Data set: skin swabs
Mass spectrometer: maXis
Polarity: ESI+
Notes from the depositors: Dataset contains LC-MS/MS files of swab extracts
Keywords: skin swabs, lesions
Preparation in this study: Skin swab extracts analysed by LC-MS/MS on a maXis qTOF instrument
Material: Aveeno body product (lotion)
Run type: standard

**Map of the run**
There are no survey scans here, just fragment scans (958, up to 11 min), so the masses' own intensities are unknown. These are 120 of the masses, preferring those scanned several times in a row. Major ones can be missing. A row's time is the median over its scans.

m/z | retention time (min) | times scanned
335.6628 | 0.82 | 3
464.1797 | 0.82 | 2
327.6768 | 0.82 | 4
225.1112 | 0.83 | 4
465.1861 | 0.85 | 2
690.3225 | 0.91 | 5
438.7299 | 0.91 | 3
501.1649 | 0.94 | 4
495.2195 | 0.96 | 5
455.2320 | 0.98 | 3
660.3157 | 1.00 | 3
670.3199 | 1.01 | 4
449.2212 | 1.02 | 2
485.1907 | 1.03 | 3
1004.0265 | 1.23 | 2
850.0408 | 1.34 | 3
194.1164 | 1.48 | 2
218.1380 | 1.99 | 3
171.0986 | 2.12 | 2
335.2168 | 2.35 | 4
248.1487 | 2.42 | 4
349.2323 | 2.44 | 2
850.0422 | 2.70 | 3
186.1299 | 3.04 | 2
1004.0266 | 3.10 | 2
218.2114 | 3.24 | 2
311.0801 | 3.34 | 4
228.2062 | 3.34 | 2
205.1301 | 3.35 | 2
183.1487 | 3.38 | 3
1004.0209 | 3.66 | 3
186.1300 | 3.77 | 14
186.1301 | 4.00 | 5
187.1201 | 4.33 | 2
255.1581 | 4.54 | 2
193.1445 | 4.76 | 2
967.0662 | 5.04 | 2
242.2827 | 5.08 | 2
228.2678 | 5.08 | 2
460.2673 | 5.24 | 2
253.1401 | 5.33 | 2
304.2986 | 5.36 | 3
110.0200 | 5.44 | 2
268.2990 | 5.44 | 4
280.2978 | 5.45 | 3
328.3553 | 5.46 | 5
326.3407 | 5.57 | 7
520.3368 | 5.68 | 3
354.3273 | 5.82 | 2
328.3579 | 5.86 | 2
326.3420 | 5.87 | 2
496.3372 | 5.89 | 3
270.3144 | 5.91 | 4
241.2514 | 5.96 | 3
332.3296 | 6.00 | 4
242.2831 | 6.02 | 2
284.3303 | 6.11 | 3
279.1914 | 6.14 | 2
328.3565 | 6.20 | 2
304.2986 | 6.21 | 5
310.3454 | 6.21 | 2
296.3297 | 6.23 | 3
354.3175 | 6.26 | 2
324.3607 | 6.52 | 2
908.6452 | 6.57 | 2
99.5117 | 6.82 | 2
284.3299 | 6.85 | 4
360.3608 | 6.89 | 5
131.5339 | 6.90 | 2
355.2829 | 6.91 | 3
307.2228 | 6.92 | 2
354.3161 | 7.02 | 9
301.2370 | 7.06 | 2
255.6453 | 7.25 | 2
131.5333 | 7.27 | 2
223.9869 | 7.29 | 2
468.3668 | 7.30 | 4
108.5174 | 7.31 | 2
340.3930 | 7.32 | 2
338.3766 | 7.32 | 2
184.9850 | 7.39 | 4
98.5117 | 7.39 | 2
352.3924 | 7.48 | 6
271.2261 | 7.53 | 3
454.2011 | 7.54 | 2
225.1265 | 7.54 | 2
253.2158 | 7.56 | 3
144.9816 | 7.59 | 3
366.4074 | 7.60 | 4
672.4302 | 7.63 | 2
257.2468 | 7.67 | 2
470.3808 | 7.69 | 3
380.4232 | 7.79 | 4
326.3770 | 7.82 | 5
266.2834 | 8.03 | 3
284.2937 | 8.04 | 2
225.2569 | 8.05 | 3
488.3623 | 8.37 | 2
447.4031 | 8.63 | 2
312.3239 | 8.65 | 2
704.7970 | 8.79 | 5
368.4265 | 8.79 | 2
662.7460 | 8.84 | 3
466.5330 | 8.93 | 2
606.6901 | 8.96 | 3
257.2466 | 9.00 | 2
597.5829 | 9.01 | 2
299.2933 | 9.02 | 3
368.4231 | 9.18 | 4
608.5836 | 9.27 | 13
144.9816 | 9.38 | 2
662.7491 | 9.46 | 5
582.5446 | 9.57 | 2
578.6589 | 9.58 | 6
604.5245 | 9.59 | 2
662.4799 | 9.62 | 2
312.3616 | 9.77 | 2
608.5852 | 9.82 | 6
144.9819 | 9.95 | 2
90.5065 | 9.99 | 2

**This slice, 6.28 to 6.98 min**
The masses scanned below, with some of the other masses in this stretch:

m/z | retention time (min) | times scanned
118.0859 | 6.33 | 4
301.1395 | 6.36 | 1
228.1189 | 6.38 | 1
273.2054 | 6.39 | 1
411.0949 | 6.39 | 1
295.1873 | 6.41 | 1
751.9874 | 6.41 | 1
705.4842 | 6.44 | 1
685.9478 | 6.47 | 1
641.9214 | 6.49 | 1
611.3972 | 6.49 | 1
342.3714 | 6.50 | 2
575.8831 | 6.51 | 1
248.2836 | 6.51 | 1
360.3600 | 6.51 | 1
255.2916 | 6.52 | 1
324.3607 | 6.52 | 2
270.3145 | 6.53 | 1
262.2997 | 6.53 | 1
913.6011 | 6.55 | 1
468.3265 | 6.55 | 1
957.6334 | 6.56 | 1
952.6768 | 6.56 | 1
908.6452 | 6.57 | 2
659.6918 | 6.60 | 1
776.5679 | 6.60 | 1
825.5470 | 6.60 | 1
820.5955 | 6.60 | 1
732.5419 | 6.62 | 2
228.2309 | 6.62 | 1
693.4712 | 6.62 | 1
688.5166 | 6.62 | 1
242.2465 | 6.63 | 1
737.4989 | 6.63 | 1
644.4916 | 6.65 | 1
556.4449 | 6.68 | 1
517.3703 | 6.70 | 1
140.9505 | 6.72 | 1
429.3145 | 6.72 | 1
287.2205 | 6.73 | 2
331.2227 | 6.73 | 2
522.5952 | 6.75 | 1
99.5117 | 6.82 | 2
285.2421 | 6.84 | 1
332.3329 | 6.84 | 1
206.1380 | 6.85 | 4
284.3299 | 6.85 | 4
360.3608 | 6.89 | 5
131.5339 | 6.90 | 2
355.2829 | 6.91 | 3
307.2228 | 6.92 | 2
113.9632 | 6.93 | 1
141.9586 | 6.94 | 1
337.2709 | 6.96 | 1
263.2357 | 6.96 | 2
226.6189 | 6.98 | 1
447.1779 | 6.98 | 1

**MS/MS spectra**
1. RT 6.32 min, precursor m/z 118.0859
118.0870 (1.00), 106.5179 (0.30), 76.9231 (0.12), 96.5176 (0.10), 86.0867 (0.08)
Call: Tentative composition C5H12NO2+. This scan alone may not settle the call.

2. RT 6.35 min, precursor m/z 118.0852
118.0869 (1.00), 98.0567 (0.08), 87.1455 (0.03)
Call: Tentative composition C5H12NO2+. This scan alone may not settle the call.

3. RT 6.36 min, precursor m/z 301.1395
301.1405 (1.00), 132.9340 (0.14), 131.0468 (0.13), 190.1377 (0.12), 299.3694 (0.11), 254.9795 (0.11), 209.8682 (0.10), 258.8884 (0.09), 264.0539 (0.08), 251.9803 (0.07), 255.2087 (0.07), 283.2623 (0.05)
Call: Tentative composition C16H22NaO4+. Another ion of the same compound would help confirm this.

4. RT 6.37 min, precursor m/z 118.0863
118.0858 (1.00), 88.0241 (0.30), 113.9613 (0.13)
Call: Tentative composition C5H12NO2+.

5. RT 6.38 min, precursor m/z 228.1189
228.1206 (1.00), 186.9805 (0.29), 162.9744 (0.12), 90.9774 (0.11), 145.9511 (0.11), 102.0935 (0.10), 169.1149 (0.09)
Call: Tentative composition C9H19NNaO4+. Another ion of the same compound would help confirm this.

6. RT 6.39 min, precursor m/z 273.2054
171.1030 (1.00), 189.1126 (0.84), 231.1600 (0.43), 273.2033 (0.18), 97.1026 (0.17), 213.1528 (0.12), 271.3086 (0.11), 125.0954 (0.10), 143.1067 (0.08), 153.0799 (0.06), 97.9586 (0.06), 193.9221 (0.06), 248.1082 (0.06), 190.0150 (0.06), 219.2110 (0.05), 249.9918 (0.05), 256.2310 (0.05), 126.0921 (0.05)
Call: Tentative composition C15H29O4+. Likely class: Fatty Acyls.
Peak assignments:
- 273.2033 precursor
- 231.1600 C12H23O4+ loss of C3H6
- 189.1126 C9H17O4+ loss of C6H12
- 171.1030 C9H15O3+ loss of C6H14O
- 143.1067 C8H15O2+ loss of C7H14O2
- 125.0954 C8H13O+ loss of C7H16O3
- 97.1026 C7H13+ loss of C8H16O4
Structure candidates for C15H28O4 [M+H]+, most likely first:
- dipropan-2-yl nonanedioate, CC(C)OC(=O)CCCCCCCC(=O)OC(C)C 0.46
- none of these 0.54

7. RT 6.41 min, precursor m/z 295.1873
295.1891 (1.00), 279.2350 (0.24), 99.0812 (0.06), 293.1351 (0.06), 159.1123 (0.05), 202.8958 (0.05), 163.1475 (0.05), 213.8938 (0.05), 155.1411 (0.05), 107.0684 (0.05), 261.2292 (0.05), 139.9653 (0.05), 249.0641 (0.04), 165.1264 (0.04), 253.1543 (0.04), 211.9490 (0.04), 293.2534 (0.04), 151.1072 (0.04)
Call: Losses from the precursor: C5H8O4 to 163.1475. Small ions: 107.0684 C4H11O3+. No formula scored well. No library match.

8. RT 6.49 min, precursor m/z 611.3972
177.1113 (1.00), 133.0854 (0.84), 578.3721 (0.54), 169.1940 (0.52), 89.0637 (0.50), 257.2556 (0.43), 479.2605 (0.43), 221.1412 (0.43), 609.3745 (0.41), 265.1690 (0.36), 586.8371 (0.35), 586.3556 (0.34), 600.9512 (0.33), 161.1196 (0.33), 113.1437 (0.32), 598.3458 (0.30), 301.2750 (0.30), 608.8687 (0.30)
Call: Small ions: 169.1940 C12H25+. No formula scored well. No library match.

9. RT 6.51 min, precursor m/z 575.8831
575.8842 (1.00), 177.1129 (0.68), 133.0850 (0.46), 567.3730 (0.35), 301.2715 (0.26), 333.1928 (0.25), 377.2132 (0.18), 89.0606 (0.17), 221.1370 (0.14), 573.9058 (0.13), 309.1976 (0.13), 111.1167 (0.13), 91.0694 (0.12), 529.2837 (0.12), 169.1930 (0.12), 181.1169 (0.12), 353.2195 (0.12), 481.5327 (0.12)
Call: Small ions: 169.1930 C12H25+, 111.1167 C8H15+, 89.0606 C4H9O2+. No formula scored well. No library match.

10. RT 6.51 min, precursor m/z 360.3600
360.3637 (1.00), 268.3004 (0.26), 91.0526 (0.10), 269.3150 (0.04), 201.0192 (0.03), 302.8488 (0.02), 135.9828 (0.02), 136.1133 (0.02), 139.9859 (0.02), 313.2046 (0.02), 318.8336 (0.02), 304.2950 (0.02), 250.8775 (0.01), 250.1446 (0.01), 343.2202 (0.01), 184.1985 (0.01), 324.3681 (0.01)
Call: [M]+ of C25H46N: Cetalkonium, CCCCCCCCCCCCCCCC[N+](C)(C)Cc1ccccc1, or an isomer much like it. Likely class: Benzene and substituted derivatives.
Peak assignments:
- 360.3637 precursor
- 268.3004 C18H38N+ loss of C7H8
- 136.1133 C9H14N+
- 91.0526 C7H7+
Structure candidates for C25H46N [M]+, most likely first:
- Cetalkonium, CCCCCCCCCCCCCCCC[N+](C)(C)Cc1ccccc1 0.43
- benzyl-decyl-heptyl-methylazanium, CCCCCCCCCC[N+](C)(CCCCCCC)Cc1ccccc1 0.08
- none of these 0.49

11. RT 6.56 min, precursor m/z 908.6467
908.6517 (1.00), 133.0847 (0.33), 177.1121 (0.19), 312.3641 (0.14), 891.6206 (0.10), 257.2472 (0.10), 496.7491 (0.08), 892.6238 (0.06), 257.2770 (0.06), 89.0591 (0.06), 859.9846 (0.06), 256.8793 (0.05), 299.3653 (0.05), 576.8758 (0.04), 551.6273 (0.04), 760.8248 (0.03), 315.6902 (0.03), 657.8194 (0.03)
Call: Losses from the precursor: NH3 to 891.6206. Small ions: 89.0591 C4H9O2+. No formula scored well. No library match.

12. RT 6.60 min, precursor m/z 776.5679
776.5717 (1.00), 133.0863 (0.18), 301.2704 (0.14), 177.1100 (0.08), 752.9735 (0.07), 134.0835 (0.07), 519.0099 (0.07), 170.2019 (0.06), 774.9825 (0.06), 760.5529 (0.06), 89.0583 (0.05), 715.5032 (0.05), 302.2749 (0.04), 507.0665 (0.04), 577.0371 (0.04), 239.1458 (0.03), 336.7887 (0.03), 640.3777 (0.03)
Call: Tentative composition C38H82NO14+. Likely class: Organooxygen compounds. This scan alone may not settle the call.
Peak assignments:
- 776.5717 precursor
- 301.2704 C18H37O3+
- 239.1458 C10H23O6+
- 177.1100 C8H17O4+
- 133.0863 C6H13O3+
- 89.0583 C4H9O2+

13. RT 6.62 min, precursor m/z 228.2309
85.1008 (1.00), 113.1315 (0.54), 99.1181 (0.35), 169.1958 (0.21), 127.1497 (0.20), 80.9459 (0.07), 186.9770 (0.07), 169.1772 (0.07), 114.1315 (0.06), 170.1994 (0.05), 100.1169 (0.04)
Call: Composition C14H30NO+; not identified further.
Peak assignments:
- 169.1958 C12H25+ loss of C2H5NO
- 127.1497 C9H19+ loss of C5H11NO
- 113.1315 C8H17+ loss of C6H13NO
- 99.1181 C7H15+ loss of C7H15NO
- 85.1008 C6H13+ loss of C8H17NO

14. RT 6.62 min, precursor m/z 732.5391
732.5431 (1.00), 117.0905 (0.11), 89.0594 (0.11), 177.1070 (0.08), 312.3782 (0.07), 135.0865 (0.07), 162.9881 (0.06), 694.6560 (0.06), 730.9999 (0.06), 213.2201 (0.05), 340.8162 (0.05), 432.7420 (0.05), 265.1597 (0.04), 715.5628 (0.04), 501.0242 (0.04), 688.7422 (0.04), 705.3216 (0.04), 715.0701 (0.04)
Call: Tentative composition C36H78NO13+. This scan alone may not settle the call.

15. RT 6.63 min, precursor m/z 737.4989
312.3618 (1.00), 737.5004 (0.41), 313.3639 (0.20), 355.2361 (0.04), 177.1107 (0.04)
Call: Tentative composition C36H74NaO13+. Another ion of the same compound would help confirm this. Some main peaks are unassigned, so the spectrum may be mixed.

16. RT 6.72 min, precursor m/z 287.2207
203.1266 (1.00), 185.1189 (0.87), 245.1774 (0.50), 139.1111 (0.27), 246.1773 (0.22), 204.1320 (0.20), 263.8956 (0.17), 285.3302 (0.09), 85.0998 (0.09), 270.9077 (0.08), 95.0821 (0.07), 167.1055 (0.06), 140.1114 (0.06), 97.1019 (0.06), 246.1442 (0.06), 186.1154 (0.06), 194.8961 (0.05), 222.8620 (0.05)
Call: [M+H]+ of C16H30O4; a weak lead is Diisopropyl sebacate, CC(C)OC(=O)CCCCCCCCC(=O)OC(C)C or something close to it. Likely class: Fatty Acyls. This scan alone may not settle the call.
Peak assignments:
- 203.1266 C10H19O4+ loss of C6H12
- 185.1189 C10H17O3+ loss of C6H14O
- 139.1111 C9H15O+ loss of C7H16O3
- 97.1019 C7H13+ loss of C9H18O4
- 85.0998 C6H13+
Structure candidates for C16H30O4 [M+H]+, most likely first:
- Diisopropyl sebacate, CC(C)OC(=O)CCCCCCCCC(=O)OC(C)C 0.35
- none of these 0.65

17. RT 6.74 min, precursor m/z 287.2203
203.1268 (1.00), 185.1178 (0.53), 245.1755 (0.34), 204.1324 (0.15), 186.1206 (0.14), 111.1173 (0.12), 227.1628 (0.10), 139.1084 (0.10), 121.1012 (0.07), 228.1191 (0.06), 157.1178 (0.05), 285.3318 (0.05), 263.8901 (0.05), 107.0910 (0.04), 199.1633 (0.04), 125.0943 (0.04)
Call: Ion C16H31O4+, likely [M+H]+ of C16H30O4; structure open. Likely class: Fatty Acyls.
Peak assignments:
- 245.1755 C13H25O4+ loss of C3H6
- 227.1628 C13H23O3+ loss of C3H8O
- 203.1268 C10H19O4+ loss of C6H12
- 185.1178 C10H17O3+ loss of C6H14O
- 125.0943 C8H13O+ loss of C8H18O3
- 121.1012 C9H13+
- 111.1173 C8H15+ loss of C8H16O4
Structure candidates for C16H30O4 [M+H]+, most likely first:
- Diisopropyl sebacate, CC(C)OC(=O)CCCCCCCCC(=O)OC(C)C 0.23
- dipropan-2-yl 2-(4,4-dimethylpentyl)propanedioate, CC(C)OC(=O)C(CCCC(C)(C)C)C(=O)OC(C)C 0.03
- none of these 0.74

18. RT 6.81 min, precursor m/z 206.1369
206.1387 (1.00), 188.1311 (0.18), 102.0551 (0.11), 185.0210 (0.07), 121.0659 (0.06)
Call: Tentative composition C9H20NO4+.

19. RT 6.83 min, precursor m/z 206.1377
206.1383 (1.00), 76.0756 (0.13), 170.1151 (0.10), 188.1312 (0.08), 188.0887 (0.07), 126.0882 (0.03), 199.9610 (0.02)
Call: Composition C9H20NO4+; not identified further. This scan alone may not settle the call.

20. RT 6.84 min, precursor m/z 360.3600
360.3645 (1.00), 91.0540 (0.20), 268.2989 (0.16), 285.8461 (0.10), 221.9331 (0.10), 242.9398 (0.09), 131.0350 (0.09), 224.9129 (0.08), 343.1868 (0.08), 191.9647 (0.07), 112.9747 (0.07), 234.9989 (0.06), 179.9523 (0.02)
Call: [M]+ of C25H46N; a weak lead is Cetalkonium, CCCCCCCCCCCCCCCC[N+](C)(C)Cc1ccccc1 or something close to it.

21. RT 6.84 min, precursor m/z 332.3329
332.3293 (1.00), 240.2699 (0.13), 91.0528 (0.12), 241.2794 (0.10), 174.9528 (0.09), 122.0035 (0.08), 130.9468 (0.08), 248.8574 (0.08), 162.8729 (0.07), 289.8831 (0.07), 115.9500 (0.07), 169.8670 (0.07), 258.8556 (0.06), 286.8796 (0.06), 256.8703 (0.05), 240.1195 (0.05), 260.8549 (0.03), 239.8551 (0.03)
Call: [M]+ of C23H42N; a weak lead is Benzyl-dimethyl-tetradecylammonium, CCCCCCCCCCCCCC[N+](C)(C)Cc1ccccc1 or something close to it.

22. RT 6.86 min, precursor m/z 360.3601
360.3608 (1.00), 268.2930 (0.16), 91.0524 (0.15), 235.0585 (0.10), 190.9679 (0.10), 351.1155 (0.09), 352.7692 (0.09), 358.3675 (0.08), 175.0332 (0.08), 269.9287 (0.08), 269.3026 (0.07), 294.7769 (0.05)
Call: Tentative composition C25H46N+.

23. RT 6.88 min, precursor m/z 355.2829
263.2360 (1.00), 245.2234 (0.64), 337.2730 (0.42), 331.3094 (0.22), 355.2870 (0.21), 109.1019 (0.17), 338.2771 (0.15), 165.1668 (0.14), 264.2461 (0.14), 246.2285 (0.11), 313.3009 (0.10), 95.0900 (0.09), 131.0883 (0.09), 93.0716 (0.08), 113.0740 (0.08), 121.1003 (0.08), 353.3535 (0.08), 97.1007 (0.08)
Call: Ion C21H39O4+, likely [M+H]+ of C21H38O4; structure open. Likely class: Fatty Acyls.
Peak assignments:
- 355.2870 precursor
- 337.2730 C21H37O3+ loss of H2O
- 263.2360 C18H31O+ loss of C3H8O3
- 245.2234 C18H29+
- 121.1003 C9H13+
- 109.1019 C8H13+
- 97.1007 C7H13+
- 93.0716 C7H9+

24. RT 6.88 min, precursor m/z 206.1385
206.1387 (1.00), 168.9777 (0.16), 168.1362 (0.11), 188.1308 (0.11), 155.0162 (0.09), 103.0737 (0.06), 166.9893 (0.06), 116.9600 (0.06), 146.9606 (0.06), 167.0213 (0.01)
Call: Tentative composition C9H20NO4+. This scan alone may not settle the call.

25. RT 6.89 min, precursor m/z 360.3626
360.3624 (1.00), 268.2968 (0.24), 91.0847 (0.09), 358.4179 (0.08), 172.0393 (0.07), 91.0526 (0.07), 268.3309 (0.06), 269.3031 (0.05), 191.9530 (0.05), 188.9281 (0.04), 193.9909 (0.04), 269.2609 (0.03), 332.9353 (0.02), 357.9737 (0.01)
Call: [M]+ of C25H46N: Cetalkonium, CCCCCCCCCCCCCCCC[N+](C)(C)Cc1ccccc1, or an isomer much like it.

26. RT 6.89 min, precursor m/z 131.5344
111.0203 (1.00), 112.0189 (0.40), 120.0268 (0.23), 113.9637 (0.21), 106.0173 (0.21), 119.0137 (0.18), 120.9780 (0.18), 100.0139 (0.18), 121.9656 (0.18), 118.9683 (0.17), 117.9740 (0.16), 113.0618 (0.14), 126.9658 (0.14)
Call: Reads as inorganic or metal-containing ion. This scan alone may not settle the call.

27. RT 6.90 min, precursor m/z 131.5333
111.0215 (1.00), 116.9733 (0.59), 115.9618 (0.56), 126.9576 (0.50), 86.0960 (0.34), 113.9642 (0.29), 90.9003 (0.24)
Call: Reads as inorganic or metal-containing ion.

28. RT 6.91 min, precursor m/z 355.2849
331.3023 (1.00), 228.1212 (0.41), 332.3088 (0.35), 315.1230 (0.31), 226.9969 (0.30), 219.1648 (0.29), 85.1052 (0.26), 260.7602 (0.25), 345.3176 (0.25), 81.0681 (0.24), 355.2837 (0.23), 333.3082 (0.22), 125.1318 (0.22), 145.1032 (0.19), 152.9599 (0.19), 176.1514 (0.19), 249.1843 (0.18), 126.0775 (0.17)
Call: Tentative composition C21H39O4+. This scan alone may not settle the call. Some main peaks are unassigned, so the spectrum may be mixed.

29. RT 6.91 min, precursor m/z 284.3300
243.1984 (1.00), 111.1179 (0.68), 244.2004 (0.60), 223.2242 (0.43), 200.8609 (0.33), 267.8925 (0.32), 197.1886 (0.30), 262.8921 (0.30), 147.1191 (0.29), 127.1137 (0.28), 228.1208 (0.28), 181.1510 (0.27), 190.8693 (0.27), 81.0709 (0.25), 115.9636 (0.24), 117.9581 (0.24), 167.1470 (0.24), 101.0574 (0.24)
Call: Small ions: 81.0709 C6H9+. No formula scored well. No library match.

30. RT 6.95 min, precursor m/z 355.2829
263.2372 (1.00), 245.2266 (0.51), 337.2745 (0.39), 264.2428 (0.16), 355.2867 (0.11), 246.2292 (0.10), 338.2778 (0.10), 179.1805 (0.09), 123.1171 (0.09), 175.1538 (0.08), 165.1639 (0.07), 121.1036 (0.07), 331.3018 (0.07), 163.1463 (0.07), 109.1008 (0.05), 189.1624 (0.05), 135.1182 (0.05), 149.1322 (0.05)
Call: Ion C21H39O4+, likely [M+H]+ of C21H38O4; structure open. Likely class: Fatty Acyls.
Peak assignments:
- 355.2867 precursor
- 337.2745 C21H37O3+ loss of H2O
- 263.2372 C18H31O+ loss of C3H8O3
- 245.2266 C18H29+
- 189.1624 C14H21+
- 179.1805 C13H23+ loss of C8H16O4
- 165.1639 C12H21+ loss of C9H18O4
- 163.1463 C12H19+ loss of C9H20O4
- 149.1322 C11H17+
- 135.1182 C10H15+
- 123.1171 C9H15+
- 109.1008 C8H13+

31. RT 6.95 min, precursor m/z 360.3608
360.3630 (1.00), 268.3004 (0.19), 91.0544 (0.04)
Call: [M]+ of C25H46N; a weak lead is Cetalkonium, CCCCCCCCCCCCCCCC[N+](C)(C)Cc1ccccc1 or something close to it. Likely class: Benzene and substituted derivatives.
Peak assignments:
- 360.3630 precursor
- 268.3004 C18H38N+ loss of C7H8
- 91.0544 C7H7+

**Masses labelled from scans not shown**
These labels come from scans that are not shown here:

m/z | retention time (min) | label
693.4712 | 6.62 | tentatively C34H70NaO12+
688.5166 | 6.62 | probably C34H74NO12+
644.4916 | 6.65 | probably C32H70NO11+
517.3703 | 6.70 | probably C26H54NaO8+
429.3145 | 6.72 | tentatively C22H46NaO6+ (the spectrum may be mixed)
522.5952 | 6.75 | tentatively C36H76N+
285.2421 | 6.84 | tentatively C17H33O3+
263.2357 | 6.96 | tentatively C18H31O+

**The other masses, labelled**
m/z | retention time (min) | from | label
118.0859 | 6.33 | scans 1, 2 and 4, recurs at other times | tentatively C5H12NO2+ (perhaps background, or a peak's tail)
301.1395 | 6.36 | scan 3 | tentatively C16H22NaO4+
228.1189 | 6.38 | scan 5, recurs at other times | tentatively C9H19NNaO4+ (perhaps background, or a peak's tail)
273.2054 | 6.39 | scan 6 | tentatively C15H29O4+
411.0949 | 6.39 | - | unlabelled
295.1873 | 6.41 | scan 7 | unlabelled
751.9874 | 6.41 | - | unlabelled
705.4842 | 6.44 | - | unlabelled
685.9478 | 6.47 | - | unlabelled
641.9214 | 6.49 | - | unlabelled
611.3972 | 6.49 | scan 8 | unlabelled
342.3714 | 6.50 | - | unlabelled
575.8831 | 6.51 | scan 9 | unlabelled
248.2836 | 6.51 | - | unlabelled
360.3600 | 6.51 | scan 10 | Cetalkonium or an isomer, C25H46N [M]+, usually a lab contaminant
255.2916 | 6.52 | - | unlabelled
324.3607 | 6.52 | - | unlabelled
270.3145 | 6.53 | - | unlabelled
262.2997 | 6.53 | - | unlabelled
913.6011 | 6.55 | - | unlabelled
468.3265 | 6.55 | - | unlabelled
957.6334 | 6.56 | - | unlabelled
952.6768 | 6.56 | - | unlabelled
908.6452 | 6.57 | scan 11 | unlabelled
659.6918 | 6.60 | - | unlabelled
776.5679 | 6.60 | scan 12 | tentatively C38H82NO14+
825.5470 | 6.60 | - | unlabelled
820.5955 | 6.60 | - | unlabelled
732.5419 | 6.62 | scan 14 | tentatively C36H78NO13+
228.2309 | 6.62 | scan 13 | C14H30NO+
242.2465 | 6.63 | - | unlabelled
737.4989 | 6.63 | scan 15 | tentatively C36H74NaO13+ (the spectrum may be mixed)
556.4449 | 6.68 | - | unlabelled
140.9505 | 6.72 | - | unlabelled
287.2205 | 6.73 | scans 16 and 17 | tentatively Diisopropyl sebacate or an isomer, C16H30O4 [M+H]+, usually a lab contaminant
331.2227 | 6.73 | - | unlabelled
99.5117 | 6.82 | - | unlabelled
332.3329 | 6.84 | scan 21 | tentatively Benzyl-dimethyl-tetradecylammonium or an isomer, C23H42N [M]+, usually a lab contaminant
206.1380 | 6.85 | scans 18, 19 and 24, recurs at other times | tentatively C9H20NO4+ (perhaps background, or a peak's tail)
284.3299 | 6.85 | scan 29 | unlabelled
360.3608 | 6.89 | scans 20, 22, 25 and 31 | likely Cetalkonium or an isomer, C25H46N [M]+, usually a lab contaminant
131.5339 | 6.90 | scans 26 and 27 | probably an inorganic or metal-containing ion
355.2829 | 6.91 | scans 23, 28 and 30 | probably C21H38O4 [M+H]+
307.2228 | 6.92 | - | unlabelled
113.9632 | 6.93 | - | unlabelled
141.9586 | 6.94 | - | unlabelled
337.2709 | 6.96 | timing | probably [M+H-H2O]+ of the molecule that gives 355.2829 (C21H38O4)
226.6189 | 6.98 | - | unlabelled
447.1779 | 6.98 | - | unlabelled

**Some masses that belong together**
- At 6.91 min, 2 masses probably come from one molecule, C21H38O4: 355.2829 [M+H]+ and 337.2709 [M+H-H2O]+.